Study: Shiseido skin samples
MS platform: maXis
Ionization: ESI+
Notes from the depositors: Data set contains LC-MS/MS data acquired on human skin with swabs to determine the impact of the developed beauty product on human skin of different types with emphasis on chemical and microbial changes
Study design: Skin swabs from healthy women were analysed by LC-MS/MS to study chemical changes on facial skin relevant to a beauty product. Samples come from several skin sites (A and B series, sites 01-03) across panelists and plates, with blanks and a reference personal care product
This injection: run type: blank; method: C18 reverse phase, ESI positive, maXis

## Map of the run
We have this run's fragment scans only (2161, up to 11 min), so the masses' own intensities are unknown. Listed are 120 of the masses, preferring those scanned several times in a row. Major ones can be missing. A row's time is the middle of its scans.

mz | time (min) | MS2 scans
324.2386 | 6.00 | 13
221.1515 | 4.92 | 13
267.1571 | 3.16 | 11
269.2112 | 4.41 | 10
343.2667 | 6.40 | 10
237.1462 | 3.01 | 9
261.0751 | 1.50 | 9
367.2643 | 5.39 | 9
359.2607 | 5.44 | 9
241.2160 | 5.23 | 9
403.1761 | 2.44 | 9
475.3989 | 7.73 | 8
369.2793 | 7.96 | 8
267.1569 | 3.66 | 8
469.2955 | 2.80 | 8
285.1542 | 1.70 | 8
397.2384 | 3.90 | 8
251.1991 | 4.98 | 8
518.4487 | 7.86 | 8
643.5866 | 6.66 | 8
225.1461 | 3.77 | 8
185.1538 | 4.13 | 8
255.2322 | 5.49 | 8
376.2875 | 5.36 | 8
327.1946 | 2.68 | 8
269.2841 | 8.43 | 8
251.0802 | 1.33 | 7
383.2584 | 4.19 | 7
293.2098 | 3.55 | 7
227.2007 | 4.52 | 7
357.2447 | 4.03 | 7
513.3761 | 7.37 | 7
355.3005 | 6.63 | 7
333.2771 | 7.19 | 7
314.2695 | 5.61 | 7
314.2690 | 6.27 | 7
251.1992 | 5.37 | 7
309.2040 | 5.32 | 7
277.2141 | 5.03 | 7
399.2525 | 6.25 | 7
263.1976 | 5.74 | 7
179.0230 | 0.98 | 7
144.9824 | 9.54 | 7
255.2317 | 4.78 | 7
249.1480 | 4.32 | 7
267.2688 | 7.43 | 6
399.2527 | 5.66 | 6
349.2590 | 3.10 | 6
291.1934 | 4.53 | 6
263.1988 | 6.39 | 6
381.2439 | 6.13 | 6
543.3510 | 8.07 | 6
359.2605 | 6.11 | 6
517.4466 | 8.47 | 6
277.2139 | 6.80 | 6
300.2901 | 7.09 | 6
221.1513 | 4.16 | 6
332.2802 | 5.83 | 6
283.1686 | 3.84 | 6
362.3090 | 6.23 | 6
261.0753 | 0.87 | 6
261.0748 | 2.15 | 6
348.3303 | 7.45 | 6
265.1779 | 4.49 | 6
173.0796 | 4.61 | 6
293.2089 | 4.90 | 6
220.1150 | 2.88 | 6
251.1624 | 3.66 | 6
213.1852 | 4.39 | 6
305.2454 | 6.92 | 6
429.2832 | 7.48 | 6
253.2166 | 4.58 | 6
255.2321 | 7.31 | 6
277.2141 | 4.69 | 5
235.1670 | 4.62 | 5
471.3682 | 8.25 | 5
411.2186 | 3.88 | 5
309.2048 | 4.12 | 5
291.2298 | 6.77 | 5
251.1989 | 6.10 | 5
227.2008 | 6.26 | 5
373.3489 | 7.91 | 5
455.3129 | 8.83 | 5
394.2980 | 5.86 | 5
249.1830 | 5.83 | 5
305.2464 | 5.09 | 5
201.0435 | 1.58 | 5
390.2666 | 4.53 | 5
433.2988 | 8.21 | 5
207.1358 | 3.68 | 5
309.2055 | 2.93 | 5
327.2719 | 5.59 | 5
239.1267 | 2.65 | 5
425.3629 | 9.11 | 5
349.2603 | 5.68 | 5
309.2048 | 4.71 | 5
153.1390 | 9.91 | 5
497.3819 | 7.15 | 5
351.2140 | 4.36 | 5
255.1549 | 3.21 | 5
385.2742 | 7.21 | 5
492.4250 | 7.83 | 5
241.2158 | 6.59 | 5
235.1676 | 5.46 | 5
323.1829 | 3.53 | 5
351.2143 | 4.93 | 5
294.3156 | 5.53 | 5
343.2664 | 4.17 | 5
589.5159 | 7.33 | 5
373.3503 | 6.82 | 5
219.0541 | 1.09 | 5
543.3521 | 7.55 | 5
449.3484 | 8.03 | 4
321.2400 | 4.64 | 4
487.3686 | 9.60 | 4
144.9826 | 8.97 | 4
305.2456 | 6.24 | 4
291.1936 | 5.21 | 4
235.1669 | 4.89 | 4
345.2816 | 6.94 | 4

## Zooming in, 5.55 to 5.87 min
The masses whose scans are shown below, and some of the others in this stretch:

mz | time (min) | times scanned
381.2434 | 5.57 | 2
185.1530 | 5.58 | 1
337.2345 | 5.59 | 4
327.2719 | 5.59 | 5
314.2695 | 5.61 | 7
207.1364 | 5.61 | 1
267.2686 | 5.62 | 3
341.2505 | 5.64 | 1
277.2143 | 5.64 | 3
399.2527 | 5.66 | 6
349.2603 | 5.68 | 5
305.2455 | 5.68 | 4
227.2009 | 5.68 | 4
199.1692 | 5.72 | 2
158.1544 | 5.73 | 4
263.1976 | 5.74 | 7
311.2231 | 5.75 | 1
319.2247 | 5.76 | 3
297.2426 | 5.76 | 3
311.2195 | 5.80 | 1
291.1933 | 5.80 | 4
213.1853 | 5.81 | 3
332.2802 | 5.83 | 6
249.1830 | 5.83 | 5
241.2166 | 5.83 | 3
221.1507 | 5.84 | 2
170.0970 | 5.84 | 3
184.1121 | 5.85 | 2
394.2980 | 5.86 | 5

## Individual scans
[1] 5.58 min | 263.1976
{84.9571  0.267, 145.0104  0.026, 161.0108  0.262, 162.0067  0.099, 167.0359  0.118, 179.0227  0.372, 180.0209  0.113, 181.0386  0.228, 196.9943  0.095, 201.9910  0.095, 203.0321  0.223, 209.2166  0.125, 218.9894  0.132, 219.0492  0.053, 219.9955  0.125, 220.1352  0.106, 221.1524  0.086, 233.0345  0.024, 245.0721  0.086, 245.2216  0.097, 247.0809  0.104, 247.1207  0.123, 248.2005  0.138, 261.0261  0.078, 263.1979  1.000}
Best ion formula, uncertain: C15H28NaO2+. Another ion of the same compound would help confirm this. Some main peaks are unassigned, so the spectrum may be mixed.

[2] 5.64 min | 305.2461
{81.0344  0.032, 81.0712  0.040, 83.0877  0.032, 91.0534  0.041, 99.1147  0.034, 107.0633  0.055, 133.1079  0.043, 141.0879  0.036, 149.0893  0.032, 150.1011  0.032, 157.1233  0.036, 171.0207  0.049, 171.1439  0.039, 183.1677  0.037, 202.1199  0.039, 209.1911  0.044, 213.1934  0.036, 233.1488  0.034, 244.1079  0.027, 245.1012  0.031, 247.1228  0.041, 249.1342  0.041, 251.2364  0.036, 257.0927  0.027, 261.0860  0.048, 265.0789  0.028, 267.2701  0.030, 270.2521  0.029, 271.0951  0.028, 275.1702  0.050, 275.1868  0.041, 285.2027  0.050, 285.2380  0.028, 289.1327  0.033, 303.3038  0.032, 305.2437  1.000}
Best ion formula, uncertain: C18H34NaO2+. Another ion of the same compound would help confirm this.

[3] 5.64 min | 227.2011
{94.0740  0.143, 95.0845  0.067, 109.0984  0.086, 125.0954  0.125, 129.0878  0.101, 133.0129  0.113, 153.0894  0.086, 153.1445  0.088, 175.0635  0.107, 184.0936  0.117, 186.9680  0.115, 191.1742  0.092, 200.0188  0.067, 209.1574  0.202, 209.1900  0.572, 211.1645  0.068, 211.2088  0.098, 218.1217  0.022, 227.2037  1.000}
Best ion formula, uncertain: C14H27O2+.

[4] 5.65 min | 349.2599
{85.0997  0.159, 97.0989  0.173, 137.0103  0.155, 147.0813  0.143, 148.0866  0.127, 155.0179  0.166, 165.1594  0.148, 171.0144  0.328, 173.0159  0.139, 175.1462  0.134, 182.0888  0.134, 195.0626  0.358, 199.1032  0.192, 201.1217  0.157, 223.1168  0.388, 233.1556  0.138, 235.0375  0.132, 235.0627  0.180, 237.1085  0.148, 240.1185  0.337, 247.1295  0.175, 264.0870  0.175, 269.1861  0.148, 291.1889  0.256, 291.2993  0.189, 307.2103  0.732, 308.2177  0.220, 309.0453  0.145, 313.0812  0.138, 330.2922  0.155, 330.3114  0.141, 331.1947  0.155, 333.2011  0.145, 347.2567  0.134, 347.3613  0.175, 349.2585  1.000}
Neutral losses: C3H6 to 307.2103. Small ions: 85.0997 C6H13+.

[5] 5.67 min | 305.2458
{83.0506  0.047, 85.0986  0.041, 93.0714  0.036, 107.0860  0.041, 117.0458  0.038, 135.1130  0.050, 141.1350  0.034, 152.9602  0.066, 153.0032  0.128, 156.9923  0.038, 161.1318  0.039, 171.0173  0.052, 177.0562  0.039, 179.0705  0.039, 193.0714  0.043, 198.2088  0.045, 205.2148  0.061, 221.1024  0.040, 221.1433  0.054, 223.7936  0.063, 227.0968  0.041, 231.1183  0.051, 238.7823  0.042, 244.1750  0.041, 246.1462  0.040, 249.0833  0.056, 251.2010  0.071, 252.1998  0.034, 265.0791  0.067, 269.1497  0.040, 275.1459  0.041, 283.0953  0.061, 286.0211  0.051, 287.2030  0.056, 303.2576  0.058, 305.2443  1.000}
Best ion formula, uncertain: C18H34NaO2+. Another ion of the same compound would help confirm this.

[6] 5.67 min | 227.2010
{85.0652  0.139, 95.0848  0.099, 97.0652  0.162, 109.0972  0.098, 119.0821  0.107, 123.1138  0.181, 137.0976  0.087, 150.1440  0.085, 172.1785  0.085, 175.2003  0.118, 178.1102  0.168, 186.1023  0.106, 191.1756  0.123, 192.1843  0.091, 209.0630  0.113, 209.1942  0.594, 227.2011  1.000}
Best ion formula, uncertain: C14H27O2+.

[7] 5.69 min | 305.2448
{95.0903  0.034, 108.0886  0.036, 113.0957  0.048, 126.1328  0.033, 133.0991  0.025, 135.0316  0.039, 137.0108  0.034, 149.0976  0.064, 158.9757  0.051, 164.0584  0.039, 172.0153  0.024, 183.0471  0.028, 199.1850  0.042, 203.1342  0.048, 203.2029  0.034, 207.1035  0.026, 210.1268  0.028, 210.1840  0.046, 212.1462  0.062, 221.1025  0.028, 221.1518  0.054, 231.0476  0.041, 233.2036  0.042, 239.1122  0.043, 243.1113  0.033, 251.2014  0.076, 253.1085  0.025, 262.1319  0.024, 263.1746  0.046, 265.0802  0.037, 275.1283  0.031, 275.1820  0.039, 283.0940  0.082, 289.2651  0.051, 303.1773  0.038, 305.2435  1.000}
Best ion formula, uncertain: C18H34NaO2+. Another ion of the same compound would help confirm this.

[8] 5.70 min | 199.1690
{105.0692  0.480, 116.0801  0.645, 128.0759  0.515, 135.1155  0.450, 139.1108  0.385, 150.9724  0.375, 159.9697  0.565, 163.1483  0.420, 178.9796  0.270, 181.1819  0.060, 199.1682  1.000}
Best ion formula, uncertain: C12H23O2+.

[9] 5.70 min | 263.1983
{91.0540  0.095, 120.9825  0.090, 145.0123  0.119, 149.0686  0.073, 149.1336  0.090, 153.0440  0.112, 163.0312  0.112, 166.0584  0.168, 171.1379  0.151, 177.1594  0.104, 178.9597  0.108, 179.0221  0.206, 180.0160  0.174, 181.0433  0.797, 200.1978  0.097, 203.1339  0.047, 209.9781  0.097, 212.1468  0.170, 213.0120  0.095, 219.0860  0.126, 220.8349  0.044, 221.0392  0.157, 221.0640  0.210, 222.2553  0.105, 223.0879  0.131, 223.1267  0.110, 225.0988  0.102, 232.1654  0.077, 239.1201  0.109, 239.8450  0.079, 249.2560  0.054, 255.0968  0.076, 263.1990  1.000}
Best ion formula, uncertain: C15H28NaO2+. Another ion of the same compound would help confirm this. Some main peaks are unassigned, so the spectrum may be mixed.

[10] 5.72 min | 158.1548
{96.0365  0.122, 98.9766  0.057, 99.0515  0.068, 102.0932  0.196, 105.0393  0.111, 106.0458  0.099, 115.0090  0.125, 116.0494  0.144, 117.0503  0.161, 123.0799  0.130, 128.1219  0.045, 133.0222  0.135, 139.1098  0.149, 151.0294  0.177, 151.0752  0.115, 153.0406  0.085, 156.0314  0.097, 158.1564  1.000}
Neutral losses: C4H8 to 102.0932. Small ions: 102.0932 C5H12NO+.

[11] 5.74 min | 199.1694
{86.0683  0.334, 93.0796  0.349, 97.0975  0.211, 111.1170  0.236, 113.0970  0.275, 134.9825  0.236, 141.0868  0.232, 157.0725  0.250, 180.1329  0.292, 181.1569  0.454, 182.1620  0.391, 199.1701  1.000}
Composition C12H23O2+; not identified further.

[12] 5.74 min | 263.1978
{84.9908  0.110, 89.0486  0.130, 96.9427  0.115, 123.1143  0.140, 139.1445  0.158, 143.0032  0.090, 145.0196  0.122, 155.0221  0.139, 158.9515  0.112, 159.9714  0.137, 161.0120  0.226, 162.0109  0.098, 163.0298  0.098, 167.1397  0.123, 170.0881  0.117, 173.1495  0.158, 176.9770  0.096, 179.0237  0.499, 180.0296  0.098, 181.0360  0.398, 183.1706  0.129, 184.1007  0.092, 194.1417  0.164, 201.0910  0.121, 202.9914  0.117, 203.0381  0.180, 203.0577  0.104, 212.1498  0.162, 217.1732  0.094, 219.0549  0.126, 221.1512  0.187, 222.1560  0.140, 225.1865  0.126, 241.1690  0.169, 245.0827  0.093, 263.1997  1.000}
Best ion formula, uncertain: C15H28NaO2+. Another ion of the same compound would help confirm this. Some main peaks are unassigned, so the spectrum may be mixed.

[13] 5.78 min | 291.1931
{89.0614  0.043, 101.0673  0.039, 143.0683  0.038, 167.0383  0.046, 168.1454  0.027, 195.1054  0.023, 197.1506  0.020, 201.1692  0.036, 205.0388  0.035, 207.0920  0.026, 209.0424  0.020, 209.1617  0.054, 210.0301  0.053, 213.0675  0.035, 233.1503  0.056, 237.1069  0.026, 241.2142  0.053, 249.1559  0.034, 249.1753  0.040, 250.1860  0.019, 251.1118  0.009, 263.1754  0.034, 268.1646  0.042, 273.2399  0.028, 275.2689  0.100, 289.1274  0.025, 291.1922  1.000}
Best ion formula, uncertain: C16H28NaO3+. Another ion of the same compound would help confirm this.

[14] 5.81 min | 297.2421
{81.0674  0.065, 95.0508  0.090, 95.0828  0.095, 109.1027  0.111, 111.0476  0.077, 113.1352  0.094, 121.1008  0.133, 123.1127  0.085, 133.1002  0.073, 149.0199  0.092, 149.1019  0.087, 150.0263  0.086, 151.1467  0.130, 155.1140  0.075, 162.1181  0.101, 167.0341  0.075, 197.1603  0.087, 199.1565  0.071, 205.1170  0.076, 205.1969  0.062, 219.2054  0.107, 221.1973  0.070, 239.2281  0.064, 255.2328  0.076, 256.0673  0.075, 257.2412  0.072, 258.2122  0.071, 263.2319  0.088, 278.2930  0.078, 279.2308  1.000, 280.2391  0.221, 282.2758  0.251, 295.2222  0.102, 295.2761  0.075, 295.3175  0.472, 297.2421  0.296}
Best ion formula, uncertain: C18H33O3+.
Peak assignments: m/z 95.0508 C6H7O+ | m/z 109.1027 C8H13+ (loss of C10H20O3) | m/z 121.1008 C9H13+ (loss of C9H20O3) | m/z 133.1002 C10H13+ | m/z 151.1467 C11H19+ (loss of C7H14O3) | m/z 205.1969 C15H25+ (loss of C3H8O3) | m/z 255.2328 C16H31O2+ (loss of C2H2O) | m/z 279.2308 C18H31O2+ (loss of H2O) | m/z 297.2421 precursor

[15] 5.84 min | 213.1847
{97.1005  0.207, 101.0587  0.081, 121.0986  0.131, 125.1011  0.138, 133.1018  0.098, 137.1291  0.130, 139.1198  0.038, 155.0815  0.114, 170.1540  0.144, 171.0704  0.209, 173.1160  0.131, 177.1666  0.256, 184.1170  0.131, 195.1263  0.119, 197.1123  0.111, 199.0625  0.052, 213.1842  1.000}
Best ion formula, uncertain: C13H25O2+. A better scan would help confirm this.

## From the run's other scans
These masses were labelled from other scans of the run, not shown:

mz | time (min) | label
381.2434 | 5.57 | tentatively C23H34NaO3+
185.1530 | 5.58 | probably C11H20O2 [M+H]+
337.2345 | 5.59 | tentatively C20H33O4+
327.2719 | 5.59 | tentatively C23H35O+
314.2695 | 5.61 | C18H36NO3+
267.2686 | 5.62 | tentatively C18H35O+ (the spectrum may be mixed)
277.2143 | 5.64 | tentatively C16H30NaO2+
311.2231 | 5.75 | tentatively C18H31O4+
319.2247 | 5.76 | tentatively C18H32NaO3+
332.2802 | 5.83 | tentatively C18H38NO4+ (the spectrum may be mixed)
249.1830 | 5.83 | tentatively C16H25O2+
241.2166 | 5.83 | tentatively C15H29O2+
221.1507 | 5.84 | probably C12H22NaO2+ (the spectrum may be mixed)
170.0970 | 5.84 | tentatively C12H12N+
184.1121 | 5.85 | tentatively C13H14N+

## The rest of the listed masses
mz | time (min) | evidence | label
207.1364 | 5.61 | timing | probably [M+Na]+ of the molecule that gives 185.1530 (C11H20O2)
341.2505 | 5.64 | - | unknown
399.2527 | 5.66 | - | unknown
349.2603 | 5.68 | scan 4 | unknown
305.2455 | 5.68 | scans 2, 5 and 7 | tentatively C18H34NaO2+
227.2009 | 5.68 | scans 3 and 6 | tentatively C14H27O2+
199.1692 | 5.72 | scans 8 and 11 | tentatively C12H23O2+
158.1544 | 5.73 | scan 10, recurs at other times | unknown (perhaps background, or a peak's tail)
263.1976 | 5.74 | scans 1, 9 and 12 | tentatively C15H28NaO2+ (the spectrum may be mixed)
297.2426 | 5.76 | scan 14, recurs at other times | tentatively C18H33O3+ (perhaps background, or a peak's tail)
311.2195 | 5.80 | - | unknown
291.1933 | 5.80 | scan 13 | tentatively C16H28NaO3+
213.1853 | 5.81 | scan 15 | tentatively C13H25O2+
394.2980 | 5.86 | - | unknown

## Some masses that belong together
- At 5.58 min, 2 masses probably come from one molecule, C11H20O2: 185.1530 [M+H]+ and 207.1364 [M+Na]+.